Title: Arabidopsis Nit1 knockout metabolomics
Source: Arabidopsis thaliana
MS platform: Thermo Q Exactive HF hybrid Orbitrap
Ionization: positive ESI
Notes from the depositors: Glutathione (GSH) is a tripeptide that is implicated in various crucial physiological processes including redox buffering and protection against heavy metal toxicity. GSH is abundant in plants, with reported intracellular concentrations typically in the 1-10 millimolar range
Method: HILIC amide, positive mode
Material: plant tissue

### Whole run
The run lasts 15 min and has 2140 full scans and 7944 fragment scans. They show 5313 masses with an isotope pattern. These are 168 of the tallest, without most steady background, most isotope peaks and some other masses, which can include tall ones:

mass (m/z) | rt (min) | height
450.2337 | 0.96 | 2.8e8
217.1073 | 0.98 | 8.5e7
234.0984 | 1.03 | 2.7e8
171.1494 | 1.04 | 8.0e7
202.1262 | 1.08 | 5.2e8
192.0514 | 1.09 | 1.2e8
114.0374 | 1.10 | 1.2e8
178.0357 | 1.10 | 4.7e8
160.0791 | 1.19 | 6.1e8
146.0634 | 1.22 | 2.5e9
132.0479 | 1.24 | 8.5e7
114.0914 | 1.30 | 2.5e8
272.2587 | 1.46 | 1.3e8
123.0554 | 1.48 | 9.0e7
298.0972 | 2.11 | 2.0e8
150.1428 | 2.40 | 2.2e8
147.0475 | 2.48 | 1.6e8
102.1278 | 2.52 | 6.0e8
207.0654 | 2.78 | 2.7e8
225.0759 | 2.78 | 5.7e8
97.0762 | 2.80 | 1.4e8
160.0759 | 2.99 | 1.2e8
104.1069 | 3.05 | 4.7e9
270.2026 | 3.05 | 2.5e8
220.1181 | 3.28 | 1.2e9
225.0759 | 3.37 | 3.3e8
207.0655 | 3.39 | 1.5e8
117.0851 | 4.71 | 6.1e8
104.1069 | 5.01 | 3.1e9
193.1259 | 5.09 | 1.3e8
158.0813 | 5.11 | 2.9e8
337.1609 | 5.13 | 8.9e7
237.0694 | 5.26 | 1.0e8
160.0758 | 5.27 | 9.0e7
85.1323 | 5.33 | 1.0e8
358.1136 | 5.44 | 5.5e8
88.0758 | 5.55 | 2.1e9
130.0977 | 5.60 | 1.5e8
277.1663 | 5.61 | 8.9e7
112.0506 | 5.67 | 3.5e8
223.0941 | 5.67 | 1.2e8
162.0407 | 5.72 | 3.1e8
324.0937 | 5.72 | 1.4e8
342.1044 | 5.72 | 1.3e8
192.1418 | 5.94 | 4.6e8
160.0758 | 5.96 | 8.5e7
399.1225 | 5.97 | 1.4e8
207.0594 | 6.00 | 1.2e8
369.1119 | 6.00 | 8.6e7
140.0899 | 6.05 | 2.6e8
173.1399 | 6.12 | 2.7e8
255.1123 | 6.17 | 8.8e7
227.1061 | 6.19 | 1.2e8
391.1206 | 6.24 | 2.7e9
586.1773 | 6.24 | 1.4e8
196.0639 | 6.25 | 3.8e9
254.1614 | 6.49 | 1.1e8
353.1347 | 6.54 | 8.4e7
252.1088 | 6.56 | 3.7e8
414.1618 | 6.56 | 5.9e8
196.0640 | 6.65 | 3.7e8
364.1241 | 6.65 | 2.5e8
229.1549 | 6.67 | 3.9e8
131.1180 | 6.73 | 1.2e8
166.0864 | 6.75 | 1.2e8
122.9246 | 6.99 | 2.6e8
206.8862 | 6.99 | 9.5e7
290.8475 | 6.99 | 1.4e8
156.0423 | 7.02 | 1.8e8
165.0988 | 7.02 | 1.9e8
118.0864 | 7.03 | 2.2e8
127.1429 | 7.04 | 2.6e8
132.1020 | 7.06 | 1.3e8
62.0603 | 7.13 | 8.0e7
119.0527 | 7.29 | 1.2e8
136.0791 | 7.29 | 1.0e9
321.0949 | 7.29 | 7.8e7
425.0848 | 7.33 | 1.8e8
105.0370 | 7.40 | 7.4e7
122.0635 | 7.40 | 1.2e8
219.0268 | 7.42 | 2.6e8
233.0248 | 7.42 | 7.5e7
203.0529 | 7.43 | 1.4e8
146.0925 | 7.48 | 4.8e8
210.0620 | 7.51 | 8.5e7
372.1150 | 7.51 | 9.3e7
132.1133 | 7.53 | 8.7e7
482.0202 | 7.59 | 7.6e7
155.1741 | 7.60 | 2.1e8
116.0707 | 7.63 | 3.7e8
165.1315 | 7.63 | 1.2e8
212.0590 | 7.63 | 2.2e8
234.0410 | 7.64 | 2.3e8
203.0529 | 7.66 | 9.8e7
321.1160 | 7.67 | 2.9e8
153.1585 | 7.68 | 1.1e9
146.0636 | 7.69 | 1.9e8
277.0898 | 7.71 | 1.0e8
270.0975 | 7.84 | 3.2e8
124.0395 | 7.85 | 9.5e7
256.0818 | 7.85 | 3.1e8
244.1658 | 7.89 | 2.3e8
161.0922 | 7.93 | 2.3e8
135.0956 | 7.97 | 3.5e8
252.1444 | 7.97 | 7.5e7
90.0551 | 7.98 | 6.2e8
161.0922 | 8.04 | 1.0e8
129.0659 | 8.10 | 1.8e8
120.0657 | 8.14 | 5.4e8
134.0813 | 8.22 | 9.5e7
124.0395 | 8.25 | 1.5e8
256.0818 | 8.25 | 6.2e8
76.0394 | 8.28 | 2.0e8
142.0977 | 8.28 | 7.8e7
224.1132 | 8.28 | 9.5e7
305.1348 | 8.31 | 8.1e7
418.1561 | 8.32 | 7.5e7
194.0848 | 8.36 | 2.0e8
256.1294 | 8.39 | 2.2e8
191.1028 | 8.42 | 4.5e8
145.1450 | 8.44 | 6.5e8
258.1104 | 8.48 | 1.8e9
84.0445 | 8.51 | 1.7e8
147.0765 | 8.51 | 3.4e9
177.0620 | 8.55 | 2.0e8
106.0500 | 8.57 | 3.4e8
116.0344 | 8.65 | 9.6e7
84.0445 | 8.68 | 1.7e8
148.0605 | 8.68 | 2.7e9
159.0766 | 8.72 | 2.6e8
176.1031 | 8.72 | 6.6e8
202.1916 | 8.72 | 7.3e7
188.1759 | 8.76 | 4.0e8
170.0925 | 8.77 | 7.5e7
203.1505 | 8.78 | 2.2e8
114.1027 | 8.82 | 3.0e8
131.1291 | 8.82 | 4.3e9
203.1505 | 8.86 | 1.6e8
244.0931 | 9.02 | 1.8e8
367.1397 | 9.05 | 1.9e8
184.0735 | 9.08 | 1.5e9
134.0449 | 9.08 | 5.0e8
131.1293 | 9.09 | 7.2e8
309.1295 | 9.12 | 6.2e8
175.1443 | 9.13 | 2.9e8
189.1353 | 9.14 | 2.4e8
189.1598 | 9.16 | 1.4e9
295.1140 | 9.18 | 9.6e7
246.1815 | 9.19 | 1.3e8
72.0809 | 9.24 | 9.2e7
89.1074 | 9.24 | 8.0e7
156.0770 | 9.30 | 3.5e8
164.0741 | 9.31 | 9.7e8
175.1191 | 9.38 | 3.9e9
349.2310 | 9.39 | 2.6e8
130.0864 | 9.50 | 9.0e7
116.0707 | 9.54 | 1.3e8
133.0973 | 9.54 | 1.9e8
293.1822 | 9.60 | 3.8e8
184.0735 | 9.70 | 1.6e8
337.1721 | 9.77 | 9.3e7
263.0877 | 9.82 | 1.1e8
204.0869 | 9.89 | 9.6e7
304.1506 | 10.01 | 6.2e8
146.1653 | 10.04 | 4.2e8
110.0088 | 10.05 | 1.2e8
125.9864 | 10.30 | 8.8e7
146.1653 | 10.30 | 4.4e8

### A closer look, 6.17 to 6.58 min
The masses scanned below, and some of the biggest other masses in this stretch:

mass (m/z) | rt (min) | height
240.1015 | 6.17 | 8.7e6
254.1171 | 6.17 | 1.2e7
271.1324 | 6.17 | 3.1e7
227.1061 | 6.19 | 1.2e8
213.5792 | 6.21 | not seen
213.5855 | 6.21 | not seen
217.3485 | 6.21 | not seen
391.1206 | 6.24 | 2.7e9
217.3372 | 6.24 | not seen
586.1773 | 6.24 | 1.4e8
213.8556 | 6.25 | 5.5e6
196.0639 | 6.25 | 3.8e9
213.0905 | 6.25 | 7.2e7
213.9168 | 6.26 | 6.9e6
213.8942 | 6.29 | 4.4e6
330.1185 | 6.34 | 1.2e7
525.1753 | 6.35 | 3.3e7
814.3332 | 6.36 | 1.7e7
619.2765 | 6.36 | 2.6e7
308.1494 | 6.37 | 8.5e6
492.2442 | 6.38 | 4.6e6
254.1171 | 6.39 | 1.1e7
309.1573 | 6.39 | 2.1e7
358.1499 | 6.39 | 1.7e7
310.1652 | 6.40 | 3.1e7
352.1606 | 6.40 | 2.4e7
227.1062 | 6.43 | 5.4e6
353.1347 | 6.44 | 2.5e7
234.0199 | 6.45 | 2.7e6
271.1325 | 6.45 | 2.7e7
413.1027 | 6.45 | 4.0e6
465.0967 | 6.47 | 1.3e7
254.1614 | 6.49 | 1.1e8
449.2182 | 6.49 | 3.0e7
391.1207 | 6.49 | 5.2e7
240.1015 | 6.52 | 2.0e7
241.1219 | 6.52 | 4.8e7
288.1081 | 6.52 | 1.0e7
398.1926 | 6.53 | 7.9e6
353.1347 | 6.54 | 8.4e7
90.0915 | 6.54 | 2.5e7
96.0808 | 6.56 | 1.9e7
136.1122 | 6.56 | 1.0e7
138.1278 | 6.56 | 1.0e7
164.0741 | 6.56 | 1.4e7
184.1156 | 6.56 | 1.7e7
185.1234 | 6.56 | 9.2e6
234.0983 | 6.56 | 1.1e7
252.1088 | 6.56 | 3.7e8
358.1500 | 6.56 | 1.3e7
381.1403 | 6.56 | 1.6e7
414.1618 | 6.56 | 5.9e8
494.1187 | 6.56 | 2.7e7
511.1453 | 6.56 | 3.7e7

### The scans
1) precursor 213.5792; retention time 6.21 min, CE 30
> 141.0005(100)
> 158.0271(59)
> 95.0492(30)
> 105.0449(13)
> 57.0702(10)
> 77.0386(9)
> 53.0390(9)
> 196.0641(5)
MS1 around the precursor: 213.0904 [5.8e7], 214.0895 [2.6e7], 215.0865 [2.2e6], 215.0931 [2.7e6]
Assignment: Formula: undetermined. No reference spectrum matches.

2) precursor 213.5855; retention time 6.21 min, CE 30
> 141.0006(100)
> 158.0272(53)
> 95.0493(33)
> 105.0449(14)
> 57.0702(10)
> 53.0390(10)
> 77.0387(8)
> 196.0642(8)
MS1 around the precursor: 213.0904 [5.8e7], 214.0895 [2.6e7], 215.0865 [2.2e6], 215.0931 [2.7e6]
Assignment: Formula: undetermined. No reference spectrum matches.

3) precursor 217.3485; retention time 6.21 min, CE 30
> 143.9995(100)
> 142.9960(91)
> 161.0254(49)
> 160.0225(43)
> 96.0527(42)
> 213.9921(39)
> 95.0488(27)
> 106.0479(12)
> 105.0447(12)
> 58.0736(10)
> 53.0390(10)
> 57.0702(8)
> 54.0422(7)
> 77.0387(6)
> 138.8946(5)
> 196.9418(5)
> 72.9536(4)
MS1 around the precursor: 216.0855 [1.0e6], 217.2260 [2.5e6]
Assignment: Formula: undetermined. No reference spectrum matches.

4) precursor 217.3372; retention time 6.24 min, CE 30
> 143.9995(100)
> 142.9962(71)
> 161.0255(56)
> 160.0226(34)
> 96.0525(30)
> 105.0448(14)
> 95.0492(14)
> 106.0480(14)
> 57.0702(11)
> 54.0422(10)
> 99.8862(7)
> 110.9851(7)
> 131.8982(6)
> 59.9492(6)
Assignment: Formula: undetermined. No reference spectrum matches.

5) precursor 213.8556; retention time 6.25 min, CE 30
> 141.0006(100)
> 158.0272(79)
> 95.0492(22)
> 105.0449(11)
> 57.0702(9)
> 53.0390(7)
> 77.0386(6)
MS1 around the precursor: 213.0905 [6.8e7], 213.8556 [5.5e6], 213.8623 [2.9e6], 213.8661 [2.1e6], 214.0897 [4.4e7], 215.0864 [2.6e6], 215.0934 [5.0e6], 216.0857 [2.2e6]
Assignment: Formula: undetermined. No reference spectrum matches. The spectrum may be mixed.

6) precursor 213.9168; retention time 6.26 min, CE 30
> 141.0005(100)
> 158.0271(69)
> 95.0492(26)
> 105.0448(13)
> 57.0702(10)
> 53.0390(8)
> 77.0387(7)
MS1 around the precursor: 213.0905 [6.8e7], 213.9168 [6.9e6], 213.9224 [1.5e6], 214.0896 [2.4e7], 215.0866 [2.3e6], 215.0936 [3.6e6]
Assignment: Formula: undetermined. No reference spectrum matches. The spectrum may be mixed.

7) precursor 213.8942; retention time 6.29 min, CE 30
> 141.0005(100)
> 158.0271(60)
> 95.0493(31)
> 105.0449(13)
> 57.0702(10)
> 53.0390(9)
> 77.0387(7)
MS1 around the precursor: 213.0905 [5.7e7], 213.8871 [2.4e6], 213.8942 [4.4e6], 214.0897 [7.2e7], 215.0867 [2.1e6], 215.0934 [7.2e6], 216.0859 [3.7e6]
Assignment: Formula: undetermined. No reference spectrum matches. The spectrum may be mixed.

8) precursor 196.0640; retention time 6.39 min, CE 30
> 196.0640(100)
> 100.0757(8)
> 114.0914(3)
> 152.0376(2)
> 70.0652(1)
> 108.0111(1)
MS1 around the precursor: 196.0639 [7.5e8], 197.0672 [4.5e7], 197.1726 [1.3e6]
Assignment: C6H13NO4S, seen as [M+H]+. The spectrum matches MES, O=S(=O)(O)CCN1CCOCC1 (MSI level 2).
Annotated peaks:
70.0652 C4H8N+
100.0757 C5H10NO+ methylene-morpholinium
108.0111 C2H6NO2S+ loss of C4H8O2
114.0914 C6H12NO+ (piece *CCN1CCOCC1)
152.0376 C4H10NO3S+ loss of C2H4O
196.0640 C6H14NO4S+ (precursor)

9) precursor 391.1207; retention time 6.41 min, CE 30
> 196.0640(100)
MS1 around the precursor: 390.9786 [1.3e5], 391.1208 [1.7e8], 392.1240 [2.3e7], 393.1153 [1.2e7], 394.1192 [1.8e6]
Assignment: Appears at about the same time as scan 8, and together they fit one molecule, C6H13NO4S, as [M+H]+ there and [2M+H]+ here. [2M+H]+ of C6H13NO4S, probably MES, O=S(=O)(O)CCN1CCOCC1. This ion alone may not settle the call. (p = 0.87).
Annotated peaks:
196.0640 C6H14NO4S+

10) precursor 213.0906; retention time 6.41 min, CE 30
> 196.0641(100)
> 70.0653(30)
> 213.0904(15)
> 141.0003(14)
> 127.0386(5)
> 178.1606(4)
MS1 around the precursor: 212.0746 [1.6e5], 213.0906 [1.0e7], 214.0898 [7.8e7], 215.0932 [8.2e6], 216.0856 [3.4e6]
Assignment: Comes out with scan 8, and the two masses fit one molecule, C6H13NO4S, as [M+H]+ there and [M+NH4]+ here. So this ion is probably C6H17N2O4S+.
Annotated peaks:
70.0653 C4H8N+
196.0641 C6H14NO4S+ loss of NH3
213.0904 C6H17N2O4S+ (precursor)

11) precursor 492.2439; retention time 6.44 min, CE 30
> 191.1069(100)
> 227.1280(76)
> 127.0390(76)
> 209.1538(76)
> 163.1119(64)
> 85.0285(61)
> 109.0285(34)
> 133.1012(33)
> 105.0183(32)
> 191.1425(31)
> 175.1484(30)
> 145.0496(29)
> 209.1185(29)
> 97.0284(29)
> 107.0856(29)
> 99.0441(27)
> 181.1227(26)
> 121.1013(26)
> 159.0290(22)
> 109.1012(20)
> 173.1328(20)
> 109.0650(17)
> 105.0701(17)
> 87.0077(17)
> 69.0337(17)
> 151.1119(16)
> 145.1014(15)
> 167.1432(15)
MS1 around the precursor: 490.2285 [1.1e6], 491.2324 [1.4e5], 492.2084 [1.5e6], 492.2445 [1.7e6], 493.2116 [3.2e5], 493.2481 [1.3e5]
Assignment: Likely formula C22H34O11 ([M+NH4]+, ion C22H38NO11+). (p = 0.89).
Annotated peaks:
69.0337 C4H5O+
85.0285 C4H5O2+
87.0077 C3H3O3+
97.0284 C5H5O2+
99.0441 C5H7O2+
105.0183 C3H5O4+
105.0701 C8H9+
107.0856 C8H11+
109.0285 C6H5O2+
109.0650 C7H9O+
109.1012 C8H13+
121.1013 C9H13+
127.0390 C6H7O3+
133.1012 C10H13+
145.0496 C6H9O4+
145.1014 C11H13+
151.1119 C10H15O+
159.0290 C6H7O5+
163.1119 C11H15O+
167.1432 C11H19O+
173.1328 C13H17+
175.1484 C13H19+
181.1227 C11H17O2+
191.1069 C12H15O2+
191.1425 C13H19O+
209.1538 C13H21O2+
227.1280 C12H19O4+

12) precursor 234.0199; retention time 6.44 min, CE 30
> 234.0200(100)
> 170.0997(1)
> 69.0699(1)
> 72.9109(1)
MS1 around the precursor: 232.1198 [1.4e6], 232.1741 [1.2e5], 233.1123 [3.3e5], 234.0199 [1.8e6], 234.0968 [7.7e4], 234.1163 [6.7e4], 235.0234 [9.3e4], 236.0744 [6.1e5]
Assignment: Ion formula C6H13KNO4S+; adduct and structure open. This ion alone may not settle the call.

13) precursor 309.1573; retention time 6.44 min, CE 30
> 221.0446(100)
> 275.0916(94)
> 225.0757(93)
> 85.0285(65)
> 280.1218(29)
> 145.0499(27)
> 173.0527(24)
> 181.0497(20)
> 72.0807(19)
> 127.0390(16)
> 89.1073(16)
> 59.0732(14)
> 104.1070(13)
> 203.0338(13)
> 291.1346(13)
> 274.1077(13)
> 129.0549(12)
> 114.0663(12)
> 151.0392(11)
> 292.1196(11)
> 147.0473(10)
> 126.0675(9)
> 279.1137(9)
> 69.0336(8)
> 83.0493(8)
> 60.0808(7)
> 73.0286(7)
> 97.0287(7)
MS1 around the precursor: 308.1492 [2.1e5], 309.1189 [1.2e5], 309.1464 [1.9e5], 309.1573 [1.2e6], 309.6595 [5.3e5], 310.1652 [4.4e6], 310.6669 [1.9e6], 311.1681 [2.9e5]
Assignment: Likely multiply charged ion. This ion alone may not settle the call. (p = 0.90)

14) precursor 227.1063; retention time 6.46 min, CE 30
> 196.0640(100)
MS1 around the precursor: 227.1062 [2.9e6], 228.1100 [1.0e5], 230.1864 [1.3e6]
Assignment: Tentatively 3[N-Morpholino]propane sulfonic acid, O=S(=O)(O)CCCN1CCOCC1 (C7H15NO4S, [M+NH4]+). This ion alone may not settle the call. (p = 0.55).
Annotated peaks:
196.0640 C6H14NO4S+ loss of CH5N

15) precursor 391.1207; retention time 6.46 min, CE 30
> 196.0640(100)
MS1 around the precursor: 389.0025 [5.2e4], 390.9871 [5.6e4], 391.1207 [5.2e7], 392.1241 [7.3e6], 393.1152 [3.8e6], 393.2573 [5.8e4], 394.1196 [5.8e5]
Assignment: [2M+H]+ of C6H13NO4S, probably MES, O=S(=O)(O)CCN1CCOCC1. This ion alone may not settle the call. (p = 0.87).
Annotated peaks:
196.0640 C6H14NO4S+

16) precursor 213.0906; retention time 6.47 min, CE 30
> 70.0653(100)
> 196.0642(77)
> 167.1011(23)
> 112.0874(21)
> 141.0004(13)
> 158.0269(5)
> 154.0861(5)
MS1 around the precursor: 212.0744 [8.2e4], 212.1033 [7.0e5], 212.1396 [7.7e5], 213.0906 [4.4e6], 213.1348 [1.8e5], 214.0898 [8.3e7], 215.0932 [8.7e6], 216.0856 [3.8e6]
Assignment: Elutes with scan 8, and the two masses fit one molecule, C6H13NO4S, as [M+H]+ there and [M+NH4]+ here. So this ion is probably C6H17N2O4S+.
Annotated peaks:
70.0653 C4H8N+
196.0642 C6H14NO4S+ loss of NH3
Possible structures (probability):
MES, O=S(=O)(O)CCN1CCOCC1 as [M+NH4]+: 26%
NCCC(O)CNCCS(=O)(=O)O as [M+H]+ (in silico): 3%
NCCCNCC(O)CS(=O)(=O)O as [M+H]+ (in silico): 3%
other: 68%

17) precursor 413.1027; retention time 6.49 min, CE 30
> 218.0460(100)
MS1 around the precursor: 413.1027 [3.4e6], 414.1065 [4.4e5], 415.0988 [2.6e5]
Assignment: [2M+Na]+ of C6H13NO4S; a weak lead is MES, O=S(=O)(O)CCN1CCOCC1 or something close to it. This ion alone may not settle the call. (p = 0.64)

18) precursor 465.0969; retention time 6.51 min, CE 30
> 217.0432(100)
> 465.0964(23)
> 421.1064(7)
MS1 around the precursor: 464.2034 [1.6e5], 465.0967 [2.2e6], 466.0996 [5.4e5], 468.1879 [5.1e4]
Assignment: [M+H]+ of C20H20N2O9S; a weak lead is Hydroxycamalexin-#1 O-Malonylhexoside, O=C(O)CC(=O)OCC1OC(Oc2ccc3[nH]cc(-c4nccs4)c3c2)C(O)C(O)C1O or something close to it. (p = 0.66). Likely class: Indoles and derivatives.
Annotated peaks:
217.0432 C11H9N2OS+
421.1064 C19H21N2O7S+ loss of CO2
465.0964 C20H21N2O9S+ (precursor)

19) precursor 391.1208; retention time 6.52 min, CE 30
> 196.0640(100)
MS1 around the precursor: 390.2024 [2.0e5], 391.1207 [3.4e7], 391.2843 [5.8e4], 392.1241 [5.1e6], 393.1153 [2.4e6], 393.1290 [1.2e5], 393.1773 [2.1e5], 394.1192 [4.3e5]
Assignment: [2M+H]+ of C6H13NO4S, probably MES, O=S(=O)(O)CCN1CCOCC1. This ion alone may not settle the call. (p = 0.88).
Annotated peaks:
196.0640 C6H14NO4S+

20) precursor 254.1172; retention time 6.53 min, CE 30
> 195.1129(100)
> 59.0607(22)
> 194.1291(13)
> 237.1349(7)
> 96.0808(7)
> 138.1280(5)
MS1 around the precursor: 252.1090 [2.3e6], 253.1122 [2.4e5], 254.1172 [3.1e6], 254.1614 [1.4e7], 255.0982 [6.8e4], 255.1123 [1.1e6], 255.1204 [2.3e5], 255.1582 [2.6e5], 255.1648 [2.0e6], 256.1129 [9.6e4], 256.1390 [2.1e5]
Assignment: Best ion formula, uncertain: C8H20N3O4S+. A better scan would help confirm this. The spectrum may be mixed.

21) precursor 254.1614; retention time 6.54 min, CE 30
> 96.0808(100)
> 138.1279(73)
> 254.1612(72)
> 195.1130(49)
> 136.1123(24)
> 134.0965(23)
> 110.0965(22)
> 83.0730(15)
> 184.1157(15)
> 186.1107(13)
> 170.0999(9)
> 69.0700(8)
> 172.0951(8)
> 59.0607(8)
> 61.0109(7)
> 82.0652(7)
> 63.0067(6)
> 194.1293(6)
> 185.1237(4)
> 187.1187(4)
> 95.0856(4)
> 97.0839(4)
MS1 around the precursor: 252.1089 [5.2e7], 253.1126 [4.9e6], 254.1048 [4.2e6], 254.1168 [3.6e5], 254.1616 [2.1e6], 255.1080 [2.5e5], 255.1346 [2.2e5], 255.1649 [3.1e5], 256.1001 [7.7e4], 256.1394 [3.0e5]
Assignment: [M+H]+ of C11H19N5O2; a weak lead is Verpacamide A, NC(N)=NCCCC1NC(=O)C2CCCN2C1=O or something close to it. A better scan would help confirm this. (p = 0.55) The spectrum may be mixed.
Annotated peaks:
59.0607 C2H7N2+
69.0700 C5H9+
82.0652 C5H8N+
95.0856 C7H11+
96.0808 C6H10N+
110.0965 C7H12N+
134.0965 C9H12N+
136.1123 C9H14N+
138.1279 C9H16N+
187.1187 C7H15N4O2+ loss of C4H5N
194.1293 C10H16N3O+ loss of CH4N2O
195.1130 C10H15N2O2+ loss of CH5N3
254.1612 C11H20N5O2+ (precursor)

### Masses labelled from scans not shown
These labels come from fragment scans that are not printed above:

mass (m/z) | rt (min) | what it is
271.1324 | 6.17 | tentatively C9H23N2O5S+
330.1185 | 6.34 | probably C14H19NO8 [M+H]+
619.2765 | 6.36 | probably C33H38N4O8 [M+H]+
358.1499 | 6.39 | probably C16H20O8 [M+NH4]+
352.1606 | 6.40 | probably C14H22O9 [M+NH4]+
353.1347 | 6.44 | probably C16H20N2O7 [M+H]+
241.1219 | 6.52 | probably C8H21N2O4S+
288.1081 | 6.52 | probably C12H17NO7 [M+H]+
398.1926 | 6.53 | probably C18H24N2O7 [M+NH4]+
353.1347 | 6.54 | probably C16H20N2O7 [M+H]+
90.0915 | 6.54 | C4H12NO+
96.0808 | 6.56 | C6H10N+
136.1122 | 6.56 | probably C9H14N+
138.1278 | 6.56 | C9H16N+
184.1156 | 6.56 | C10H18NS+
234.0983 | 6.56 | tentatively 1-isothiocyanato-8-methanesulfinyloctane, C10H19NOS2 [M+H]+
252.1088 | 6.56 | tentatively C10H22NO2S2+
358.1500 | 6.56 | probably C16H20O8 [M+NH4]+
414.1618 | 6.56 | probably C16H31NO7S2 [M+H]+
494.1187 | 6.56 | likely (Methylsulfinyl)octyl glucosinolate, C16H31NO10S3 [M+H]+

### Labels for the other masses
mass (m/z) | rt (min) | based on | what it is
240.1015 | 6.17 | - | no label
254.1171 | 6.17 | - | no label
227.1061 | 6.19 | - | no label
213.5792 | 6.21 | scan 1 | no label
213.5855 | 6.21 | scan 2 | no label
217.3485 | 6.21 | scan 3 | no label
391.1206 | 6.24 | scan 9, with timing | probably [2M+H]+ of the molecule that gives 196.0639 (putatively MES), usually a lab contaminant
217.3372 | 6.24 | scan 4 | no label
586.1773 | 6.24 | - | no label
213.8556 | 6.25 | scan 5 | no label
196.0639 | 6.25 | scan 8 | putatively MES, C6H13NO4S [M+H]+, usually a lab contaminant
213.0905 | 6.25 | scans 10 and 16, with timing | probably [M+NH4]+ of the molecule that gives 196.0639 (putatively MES), usually a lab contaminant
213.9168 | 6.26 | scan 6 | no label
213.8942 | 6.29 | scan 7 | no label
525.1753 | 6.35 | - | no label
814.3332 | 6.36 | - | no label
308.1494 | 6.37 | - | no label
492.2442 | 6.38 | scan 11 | probably C22H34O11 [M+NH4]+
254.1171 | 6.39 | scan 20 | tentatively C8H20N3O4S+ (the spectrum may be mixed)
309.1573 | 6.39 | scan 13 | probably a multiply charged ion
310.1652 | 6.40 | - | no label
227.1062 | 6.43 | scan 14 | tentatively 3[N-Morpholino]propane sulfonic acid, C7H15NO4S [M+NH4]+, usually a lab contaminant
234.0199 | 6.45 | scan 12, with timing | probably [M+K]+ of the molecule that gives 413.1027 (tentatively MES or an isomer), usually a lab contaminant
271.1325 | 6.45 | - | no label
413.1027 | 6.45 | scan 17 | tentatively MES or an isomer, C6H13NO4S [2M+Na]+, usually a lab contaminant
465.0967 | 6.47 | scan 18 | tentatively Hydroxycamalexin-#1 O-Malonylhexoside or an isomer, C20H20N2O9S [M+H]+
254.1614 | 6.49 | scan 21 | tentatively Verpacamide A or an isomer, C11H19N5O2 [M+H]+ (the spectrum may be mixed)
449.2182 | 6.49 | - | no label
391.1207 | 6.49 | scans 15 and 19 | likely MES, C6H13NO4S [2M+H]+, usually a lab contaminant
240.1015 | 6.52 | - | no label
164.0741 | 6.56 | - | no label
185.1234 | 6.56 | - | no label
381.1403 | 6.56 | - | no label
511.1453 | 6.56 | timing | probably [M+NH4]+ of the molecule that gives 494.1187 (likely (Methylsulfinyl)octyl glucosinolate)

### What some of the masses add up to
- At 6.25 min, 3 masses probably come from one molecule, putatively MES (C6H13NO4S), usually a lab contaminant: 196.0639 [M+H]+, 213.0905 [M+NH4]+ and 391.1206 [2M+H]+.
- At 6.45 min, 2 masses probably come from one molecule, tentatively MES or an isomer (C6H13NO4S), usually a lab contaminant: 413.1027 [2M+Na]+ and 234.0199 [M+K]+.
- At 6.56 min, 2 masses probably come from one molecule, likely (Methylsulfinyl)octyl glucosinolate (C16H31NO10S3): 494.1187 [M+H]+ and 511.1453 [M+NH4]+.